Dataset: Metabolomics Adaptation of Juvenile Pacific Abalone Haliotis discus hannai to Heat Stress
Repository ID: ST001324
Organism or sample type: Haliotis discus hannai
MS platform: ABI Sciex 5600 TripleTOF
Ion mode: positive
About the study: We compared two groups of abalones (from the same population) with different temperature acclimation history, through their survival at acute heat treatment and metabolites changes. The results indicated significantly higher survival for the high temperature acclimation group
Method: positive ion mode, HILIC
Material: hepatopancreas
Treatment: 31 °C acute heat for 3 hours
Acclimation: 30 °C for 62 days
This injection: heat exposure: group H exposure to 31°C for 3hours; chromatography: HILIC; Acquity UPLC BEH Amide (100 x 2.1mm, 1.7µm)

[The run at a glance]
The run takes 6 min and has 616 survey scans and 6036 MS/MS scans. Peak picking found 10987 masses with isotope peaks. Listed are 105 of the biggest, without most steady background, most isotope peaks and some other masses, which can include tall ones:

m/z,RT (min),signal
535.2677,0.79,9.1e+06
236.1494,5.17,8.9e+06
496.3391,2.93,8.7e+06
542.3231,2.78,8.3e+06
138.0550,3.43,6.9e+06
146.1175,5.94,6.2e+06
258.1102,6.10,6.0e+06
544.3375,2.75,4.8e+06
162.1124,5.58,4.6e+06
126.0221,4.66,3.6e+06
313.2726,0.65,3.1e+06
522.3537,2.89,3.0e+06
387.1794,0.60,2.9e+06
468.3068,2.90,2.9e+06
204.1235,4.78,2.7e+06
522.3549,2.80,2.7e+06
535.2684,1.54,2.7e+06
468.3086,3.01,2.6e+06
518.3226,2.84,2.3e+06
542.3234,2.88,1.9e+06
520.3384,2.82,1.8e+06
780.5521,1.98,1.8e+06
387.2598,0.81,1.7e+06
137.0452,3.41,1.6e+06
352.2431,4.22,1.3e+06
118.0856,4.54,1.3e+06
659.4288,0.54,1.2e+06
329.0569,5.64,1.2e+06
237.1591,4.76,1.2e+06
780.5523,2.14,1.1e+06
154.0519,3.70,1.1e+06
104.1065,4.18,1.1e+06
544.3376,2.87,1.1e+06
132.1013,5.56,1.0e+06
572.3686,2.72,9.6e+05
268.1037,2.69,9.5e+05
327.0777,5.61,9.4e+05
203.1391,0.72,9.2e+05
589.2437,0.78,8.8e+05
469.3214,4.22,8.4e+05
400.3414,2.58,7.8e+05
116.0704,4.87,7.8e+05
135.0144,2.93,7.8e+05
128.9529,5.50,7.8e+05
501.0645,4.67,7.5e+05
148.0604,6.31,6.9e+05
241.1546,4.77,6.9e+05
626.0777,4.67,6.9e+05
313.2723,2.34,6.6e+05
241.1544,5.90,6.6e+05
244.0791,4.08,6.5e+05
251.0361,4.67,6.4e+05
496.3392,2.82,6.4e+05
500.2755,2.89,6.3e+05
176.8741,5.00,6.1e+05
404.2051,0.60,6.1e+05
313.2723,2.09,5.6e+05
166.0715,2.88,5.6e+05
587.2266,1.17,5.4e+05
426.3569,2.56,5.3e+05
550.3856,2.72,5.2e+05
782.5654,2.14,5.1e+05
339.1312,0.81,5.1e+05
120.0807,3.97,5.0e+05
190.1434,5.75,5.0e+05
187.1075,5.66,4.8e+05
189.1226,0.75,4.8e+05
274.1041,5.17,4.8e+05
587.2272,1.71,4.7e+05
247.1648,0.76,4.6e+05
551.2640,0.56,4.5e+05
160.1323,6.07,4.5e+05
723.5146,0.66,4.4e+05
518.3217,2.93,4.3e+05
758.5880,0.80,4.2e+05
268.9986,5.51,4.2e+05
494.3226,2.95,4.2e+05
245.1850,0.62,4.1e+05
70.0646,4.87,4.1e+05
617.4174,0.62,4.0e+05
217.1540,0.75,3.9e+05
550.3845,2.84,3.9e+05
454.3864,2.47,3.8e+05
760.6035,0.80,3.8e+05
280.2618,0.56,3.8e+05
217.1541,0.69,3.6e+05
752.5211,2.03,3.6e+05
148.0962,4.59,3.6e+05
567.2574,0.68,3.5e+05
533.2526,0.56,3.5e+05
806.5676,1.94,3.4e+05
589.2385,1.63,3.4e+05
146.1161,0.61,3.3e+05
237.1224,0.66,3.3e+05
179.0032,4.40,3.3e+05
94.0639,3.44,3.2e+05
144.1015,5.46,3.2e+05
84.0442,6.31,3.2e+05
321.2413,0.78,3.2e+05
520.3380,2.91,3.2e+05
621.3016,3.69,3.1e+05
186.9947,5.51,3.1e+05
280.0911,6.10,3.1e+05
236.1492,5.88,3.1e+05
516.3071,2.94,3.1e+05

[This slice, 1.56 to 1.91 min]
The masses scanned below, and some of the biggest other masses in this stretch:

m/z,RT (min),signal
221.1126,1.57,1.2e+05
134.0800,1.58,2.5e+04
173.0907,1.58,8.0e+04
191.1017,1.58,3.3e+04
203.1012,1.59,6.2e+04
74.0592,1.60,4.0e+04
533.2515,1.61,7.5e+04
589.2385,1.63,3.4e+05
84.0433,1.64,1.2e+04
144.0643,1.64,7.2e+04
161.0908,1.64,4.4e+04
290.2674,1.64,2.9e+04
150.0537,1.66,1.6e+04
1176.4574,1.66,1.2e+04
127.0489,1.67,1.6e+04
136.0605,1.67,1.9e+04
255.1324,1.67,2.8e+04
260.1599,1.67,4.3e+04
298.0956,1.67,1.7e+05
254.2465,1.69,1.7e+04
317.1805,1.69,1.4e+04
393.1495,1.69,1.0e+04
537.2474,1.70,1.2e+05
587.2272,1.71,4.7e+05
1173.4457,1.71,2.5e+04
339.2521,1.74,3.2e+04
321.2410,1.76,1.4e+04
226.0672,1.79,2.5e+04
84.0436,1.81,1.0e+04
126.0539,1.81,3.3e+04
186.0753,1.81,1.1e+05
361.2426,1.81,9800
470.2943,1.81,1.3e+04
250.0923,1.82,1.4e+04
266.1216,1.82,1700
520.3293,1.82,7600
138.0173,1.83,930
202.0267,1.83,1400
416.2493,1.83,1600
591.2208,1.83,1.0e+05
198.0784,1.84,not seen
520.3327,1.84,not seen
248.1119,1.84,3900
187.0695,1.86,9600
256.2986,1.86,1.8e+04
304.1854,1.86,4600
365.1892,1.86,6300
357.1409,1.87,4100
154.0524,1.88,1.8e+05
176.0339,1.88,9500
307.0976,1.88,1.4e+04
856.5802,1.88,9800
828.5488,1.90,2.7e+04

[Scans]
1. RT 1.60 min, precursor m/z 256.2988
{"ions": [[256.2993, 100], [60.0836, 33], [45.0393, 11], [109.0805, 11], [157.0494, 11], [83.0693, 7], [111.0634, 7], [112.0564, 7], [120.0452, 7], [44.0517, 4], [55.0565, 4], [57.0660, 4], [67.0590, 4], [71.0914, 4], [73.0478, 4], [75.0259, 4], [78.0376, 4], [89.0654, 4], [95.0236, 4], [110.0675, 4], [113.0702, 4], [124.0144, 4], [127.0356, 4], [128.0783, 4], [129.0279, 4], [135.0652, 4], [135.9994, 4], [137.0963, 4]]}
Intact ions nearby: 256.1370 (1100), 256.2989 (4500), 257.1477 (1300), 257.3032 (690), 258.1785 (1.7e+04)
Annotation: Ion formula probably C17H38N+. A better scan would help confirm this.

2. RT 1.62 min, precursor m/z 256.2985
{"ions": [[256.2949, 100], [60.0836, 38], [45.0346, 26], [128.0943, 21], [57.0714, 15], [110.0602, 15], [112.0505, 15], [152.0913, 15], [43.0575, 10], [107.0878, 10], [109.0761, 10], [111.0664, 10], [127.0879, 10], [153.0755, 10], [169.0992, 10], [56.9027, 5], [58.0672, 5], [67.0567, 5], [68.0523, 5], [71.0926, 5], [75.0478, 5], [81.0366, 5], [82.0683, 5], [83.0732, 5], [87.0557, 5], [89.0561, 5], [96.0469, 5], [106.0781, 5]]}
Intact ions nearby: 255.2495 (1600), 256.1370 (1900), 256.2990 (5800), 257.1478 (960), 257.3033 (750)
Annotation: By mass alone: 45.0346 C2H5O+.

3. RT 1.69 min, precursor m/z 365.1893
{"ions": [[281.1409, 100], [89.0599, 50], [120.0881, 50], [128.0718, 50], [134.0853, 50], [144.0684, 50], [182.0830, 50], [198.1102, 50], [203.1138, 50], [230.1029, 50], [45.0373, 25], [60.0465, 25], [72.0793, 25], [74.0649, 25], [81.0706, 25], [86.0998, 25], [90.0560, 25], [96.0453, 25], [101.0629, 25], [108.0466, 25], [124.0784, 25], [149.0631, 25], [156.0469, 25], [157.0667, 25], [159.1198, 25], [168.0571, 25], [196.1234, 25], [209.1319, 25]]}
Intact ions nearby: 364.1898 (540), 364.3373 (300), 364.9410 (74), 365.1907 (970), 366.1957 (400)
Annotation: By mass alone: 90.0560 C3H8NO2+, 89.0599 C4H9O2+, 81.0706 C6H9+.

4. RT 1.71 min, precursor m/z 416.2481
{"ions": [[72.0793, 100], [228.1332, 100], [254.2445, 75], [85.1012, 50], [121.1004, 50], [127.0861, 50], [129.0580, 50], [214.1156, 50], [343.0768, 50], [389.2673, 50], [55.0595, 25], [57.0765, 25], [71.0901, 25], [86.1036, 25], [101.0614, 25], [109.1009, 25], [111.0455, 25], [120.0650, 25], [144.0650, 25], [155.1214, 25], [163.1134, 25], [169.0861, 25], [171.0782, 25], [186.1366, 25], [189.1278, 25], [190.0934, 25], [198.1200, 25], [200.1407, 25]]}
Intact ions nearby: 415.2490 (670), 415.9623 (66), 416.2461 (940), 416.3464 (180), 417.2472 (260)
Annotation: By mass alone: 120.0650 C4H10NO3+, 85.1012 C6H13+.

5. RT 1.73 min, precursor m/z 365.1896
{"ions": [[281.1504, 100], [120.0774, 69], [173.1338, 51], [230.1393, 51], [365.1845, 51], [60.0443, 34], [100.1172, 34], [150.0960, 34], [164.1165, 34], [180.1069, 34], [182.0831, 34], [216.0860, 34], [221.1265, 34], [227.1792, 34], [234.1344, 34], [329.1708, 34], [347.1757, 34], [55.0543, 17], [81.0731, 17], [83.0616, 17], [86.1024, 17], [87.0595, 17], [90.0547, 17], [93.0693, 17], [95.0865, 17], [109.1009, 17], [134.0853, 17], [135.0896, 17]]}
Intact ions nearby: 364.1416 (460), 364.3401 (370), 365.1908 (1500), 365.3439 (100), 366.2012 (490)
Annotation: Precursor loses 2 H2O to 329.1708. By mass alone: 95.0865 C7H11+, 90.0547 C3H8NO2+, 83.0616 C4H7N2+, 60.0443 C2H6NO+, 55.0543 C4H7+.

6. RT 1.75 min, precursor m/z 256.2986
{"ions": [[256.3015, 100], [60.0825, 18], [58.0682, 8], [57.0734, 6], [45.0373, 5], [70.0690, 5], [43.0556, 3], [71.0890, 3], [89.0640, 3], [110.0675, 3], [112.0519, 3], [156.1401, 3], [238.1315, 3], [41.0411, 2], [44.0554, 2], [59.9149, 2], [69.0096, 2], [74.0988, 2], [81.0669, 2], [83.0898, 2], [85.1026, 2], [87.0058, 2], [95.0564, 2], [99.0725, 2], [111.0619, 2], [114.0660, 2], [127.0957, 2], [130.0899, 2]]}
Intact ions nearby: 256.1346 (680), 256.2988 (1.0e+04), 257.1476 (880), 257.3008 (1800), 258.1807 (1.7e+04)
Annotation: Ion formula C17H38N+; adduct and structure open.

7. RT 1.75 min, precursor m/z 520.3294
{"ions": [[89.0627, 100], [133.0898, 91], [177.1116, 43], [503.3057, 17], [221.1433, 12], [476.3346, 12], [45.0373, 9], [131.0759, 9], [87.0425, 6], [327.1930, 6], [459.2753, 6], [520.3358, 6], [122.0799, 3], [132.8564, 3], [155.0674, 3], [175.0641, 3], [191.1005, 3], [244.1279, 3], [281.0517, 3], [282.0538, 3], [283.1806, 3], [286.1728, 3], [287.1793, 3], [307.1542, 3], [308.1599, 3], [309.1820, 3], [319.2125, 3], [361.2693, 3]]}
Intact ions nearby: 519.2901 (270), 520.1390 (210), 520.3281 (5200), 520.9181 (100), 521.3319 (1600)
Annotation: Ion formula probably C22H50NO12+. A better scan would help confirm this.

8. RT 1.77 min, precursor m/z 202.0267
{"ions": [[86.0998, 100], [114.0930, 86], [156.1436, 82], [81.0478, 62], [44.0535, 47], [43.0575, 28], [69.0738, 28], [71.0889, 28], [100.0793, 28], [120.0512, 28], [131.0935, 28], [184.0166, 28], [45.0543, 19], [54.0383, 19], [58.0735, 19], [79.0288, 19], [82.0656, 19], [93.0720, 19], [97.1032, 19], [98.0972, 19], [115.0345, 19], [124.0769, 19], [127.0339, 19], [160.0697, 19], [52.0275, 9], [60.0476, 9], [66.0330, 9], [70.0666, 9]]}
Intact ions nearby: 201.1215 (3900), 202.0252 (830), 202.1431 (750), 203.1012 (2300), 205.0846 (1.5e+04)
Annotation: By mass alone: 70.0666 C4H8N+.

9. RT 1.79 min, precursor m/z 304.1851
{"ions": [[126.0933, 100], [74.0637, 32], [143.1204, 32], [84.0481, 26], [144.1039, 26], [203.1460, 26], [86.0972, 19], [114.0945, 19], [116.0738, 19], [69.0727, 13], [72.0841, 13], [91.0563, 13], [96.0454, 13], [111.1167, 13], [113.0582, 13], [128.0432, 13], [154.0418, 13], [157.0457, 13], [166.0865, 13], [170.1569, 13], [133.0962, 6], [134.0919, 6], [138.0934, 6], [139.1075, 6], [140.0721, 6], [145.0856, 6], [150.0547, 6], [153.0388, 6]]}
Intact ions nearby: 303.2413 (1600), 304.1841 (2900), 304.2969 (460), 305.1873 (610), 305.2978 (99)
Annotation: Ion formula probably C13H26N3O5+. The call may need more than this one scan. Confidence 0.73.
Peak assignments: 86.0972: C5H12N+ | 91.0563: C7H7+ | 96.0454: C5H6NO+ | 111.1167: C8H15+ (C5H11N3O5 lost) | 126.0933: C7H12NO+ (C6H14N2O4 lost) | 138.0934: C8H12NO+ (C5H14N2O4 lost) | 140.0721: C7H10NO2+ (C6H16N2O3 lost) | 143.1204: C7H15N2O+ (C6H11NO4 lost) | 144.1039: C7H14NO2+ (C6H12N2O3 lost) | 150.0547: C8H8NO2+ | 166.0865: C9H12NO2+ | 170.1569: C10H20NO+ (C3H6N2O4 lost)

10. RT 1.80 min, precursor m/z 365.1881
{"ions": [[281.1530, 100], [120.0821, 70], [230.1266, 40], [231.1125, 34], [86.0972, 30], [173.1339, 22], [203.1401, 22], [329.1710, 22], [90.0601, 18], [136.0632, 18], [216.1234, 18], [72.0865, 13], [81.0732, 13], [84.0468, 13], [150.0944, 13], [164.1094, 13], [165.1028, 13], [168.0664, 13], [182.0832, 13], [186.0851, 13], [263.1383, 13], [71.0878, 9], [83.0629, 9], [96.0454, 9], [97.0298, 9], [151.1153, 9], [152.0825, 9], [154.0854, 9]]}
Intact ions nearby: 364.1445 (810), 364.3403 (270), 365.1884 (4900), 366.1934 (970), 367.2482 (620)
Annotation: Precursor loses 2 H2O to 329.1710, C6H10O5 to 203.1401. By mass alone: 120.0821 C8H10N+, 86.0972 C5H12N+.

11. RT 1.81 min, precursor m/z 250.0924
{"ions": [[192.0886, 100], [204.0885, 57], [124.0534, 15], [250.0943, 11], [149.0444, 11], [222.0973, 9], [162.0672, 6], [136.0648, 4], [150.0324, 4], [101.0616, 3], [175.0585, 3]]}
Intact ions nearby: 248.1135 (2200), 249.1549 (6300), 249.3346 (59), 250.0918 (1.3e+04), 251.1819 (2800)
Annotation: Precursor loses CH2O2 to 204.0885. Ranked ion formulas (unconfirmed): C9H16NO7+, score 0.42.

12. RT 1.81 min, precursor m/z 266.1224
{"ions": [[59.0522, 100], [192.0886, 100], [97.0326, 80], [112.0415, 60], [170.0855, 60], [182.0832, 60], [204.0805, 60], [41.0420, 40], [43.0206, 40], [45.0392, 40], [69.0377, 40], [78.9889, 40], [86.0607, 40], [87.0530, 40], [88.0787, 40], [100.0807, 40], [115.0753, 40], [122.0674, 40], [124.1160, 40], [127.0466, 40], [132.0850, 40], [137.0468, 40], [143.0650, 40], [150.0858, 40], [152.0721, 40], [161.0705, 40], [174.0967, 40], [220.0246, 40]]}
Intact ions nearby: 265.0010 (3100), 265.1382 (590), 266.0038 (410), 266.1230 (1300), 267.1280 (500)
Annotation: Precursor loses C6H12O6 to 86.0607. By mass alone: 112.0415 C5H6NO2+, 86.0607 C4H8NO+.

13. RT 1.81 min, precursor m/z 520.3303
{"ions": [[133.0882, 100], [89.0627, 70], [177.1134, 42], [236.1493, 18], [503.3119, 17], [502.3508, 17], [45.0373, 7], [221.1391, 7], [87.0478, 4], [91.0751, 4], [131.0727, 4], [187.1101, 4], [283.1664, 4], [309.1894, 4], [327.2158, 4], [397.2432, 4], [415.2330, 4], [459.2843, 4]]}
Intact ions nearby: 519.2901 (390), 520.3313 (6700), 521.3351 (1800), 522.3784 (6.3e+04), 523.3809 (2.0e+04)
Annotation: [M+NH4]+ of C22H46O12: undecaethylene glycol, OCCOCCOCCOCCOCCOCCOCCOCCOCCOCCOCCO. Confidence 0.91. Likely class: Organooxygen compounds.
Chance of each structure for C22H46O12 [M+NH4]+: undecaethylene glycol, OCCOCCOCCOCCOCCOCCOCCOCCOCCOCCOCCO (0.91) | other (0.09)
Peak assignments: 133.0882: C6H13O3+ from *CCOCCOCCO | 177.1134: C8H17O4+ from *CCOCCOCCOCCO | 221.1391: C10H21O5+ from *CCOCCOCCOCCOCCO | 236.1493: C10H22NO5+ | 503.3119: C22H47O12+ (NH3 lost)

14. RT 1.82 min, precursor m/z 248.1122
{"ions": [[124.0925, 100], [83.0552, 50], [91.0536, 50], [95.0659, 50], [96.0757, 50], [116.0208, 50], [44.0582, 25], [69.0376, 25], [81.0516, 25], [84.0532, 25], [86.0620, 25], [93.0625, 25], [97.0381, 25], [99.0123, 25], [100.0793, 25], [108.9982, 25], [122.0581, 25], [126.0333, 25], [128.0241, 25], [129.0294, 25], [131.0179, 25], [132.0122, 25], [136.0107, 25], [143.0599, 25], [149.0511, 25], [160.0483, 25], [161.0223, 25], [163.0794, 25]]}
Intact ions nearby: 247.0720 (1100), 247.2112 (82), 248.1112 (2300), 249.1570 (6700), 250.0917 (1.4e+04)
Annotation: Precursor loses C6H10O5 to 86.0620. By mass alone: 86.0620 C4H8NO+.

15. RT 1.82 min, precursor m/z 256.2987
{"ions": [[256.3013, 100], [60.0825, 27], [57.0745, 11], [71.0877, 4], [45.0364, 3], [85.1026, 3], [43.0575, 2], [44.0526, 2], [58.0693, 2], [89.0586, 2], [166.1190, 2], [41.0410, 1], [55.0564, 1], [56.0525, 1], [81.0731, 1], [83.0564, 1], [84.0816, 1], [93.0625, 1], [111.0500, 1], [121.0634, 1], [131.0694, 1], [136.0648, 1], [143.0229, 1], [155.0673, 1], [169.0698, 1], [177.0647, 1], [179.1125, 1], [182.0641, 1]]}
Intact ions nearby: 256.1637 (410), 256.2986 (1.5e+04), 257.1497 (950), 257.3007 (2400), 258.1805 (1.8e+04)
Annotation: Ion formula probably C17H38N+. A better scan would help confirm this. Confidence 0.88.
Peak assignments: 60.0825: C3H10N+ (C14H28 lost) | 85.1026: C6H13+ (C11H25N lost) | 256.3013: C17H38N+ precursor

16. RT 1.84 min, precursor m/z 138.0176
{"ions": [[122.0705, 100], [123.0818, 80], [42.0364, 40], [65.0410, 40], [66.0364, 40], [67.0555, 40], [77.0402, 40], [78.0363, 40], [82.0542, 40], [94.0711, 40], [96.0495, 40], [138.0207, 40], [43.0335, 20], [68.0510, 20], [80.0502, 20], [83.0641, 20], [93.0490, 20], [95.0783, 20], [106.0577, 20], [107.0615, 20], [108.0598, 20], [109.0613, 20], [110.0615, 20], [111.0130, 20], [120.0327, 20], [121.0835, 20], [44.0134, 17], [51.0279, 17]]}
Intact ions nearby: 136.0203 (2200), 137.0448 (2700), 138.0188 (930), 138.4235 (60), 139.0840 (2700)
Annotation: Not annotated.

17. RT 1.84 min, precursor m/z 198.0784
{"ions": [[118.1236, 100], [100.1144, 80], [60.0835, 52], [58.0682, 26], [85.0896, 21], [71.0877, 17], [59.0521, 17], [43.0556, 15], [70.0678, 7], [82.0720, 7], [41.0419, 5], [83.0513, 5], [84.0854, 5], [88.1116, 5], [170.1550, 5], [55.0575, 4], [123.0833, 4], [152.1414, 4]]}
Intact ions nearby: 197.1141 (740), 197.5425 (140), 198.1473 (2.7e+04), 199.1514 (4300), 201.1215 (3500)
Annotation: Ion formula probably C6H16NO4S+. The call may need more than this one scan. Confidence 0.60.
Chance of each structure for C6H16NO4S [M]+: CC(C[N+](C)(C)C)OS(=O)(=O)O (in silico) (0.11) | other (0.89)
Peak assignments: 43.0556: C3H7+ (C3H9NO4S lost) | 83.0513: C5H7O+ | 88.1116: C5H14N+ (CH2O4S lost) | 100.1144: C6H14N+ (H2O4S lost) | 118.1236: C6H16NO+ (SO3 lost)

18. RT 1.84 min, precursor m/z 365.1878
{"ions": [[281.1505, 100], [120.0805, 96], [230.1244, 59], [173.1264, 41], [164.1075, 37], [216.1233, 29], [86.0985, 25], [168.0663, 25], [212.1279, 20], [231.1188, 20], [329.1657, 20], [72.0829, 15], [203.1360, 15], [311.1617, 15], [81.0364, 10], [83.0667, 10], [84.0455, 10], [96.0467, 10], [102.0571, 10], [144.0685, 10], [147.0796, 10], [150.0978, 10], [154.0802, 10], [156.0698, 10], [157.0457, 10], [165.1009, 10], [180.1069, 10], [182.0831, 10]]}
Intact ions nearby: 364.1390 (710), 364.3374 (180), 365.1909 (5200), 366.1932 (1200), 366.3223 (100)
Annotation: Precursor loses 3 H2O to 311.1617, C6H10O5 to 203.1360. By mass alone: 102.0571 C4H8NO2+, 96.0467 C5H6NO+, 86.0985 C5H12N+, 84.0455 C4H6NO+, 72.0829 C4H10N+.

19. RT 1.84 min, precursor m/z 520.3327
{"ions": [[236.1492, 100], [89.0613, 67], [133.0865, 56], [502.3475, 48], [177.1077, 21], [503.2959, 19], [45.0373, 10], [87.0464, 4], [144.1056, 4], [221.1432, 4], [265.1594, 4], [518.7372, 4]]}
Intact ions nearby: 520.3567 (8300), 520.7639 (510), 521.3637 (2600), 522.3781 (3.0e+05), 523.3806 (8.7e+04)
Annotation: Ion formula probably C22H50NO12+. Confidence 0.77.
Peak assignments: 89.0613: C4H9O2+ | 133.0865: C6H13O3+ | 236.1492: C10H22NO5+ | 265.1594: C19H21O+

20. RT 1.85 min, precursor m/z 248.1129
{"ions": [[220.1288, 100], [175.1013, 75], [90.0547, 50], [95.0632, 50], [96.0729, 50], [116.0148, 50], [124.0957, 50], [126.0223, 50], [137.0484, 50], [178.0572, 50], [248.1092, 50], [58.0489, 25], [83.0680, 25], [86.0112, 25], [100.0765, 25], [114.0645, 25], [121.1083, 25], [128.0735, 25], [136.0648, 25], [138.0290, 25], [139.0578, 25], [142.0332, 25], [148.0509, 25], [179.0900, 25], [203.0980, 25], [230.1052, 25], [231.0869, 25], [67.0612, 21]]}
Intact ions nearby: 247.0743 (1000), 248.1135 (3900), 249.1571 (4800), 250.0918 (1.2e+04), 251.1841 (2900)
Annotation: Precursor loses H2O to 230.1052. By mass alone: 90.0547 C3H8NO2+.

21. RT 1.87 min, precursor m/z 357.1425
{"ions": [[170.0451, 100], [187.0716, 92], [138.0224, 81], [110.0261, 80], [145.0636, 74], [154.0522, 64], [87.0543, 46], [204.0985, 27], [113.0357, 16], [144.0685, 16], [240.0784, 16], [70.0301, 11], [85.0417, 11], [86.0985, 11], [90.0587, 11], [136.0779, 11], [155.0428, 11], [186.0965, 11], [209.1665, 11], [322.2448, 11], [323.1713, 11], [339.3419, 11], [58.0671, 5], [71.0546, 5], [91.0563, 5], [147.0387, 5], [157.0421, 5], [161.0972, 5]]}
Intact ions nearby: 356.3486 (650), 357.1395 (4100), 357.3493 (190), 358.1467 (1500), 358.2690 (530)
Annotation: By mass alone: 86.0985 C5H12N+, 85.0417 C3H5N2O+, 70.0301 C3H4NO+, 58.0671 C3H8N+.

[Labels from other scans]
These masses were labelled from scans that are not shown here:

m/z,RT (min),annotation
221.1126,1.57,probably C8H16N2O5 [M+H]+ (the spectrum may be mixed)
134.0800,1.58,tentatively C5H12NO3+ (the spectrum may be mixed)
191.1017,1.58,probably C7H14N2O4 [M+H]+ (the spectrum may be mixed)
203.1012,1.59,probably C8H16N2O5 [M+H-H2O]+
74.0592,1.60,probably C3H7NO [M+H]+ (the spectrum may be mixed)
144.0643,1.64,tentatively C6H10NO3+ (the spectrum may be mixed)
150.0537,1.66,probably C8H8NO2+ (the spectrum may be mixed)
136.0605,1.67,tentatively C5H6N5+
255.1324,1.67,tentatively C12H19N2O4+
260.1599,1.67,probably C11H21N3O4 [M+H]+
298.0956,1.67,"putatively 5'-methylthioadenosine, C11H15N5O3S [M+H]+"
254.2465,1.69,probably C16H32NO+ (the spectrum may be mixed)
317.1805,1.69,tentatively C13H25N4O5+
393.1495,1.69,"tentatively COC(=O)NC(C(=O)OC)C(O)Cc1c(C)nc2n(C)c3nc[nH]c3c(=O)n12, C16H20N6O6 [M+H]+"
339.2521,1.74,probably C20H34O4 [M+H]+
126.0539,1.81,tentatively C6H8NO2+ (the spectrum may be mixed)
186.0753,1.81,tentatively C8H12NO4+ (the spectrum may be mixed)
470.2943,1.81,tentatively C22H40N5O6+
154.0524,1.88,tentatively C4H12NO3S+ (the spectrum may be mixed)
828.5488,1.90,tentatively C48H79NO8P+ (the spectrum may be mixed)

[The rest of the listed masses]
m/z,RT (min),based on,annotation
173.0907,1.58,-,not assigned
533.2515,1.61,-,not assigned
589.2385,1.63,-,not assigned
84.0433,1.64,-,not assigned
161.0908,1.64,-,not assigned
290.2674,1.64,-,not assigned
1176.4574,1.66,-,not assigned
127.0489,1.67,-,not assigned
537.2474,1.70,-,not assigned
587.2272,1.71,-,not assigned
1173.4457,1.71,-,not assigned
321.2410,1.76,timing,probably [M+H-H2O]+ of the molecule that gives 339.2521 (C20H34O4)
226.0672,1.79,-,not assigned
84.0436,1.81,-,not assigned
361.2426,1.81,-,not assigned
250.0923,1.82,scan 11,not assigned
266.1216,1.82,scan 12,not assigned
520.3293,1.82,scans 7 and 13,"undecaethylene glycol, C22H46O12 [M+NH4]+, usually a lab contaminant"
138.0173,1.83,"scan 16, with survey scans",probably an isotope peak of 136.0202
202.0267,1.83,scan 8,not assigned
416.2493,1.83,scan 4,not assigned
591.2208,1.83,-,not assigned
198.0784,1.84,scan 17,"tentatively C6H16NO4S+ (not in the survey scan, so doubtful)"
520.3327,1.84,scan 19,"tentatively C22H50NO12+ (not in the survey scan, so doubtful)"
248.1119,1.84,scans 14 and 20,not assigned
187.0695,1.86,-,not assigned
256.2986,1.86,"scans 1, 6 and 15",tentatively C17H38N+
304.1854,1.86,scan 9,tentatively C13H26N3O5+
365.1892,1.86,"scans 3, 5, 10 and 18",not assigned
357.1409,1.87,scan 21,not assigned
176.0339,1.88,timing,probably [M+Na]+ of the molecule that gives 154.0524 (tentatively C4H11NO3S)
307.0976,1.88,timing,probably [2M+H]+ of the molecule that gives 154.0524 (tentatively C4H11NO3S)
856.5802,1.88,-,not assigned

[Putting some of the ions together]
- At 1.74 min, 2 masses probably come from one molecule, C20H34O4: 339.2521 [M+H]+ and 321.2410 [M+H-H2O]+.
- At 1.88 min, 3 masses probably come from one molecule, C4H11NO3S: 154.0524 [M+H]+, 176.0339 [M+Na]+ and 307.0976 [2M+H]+.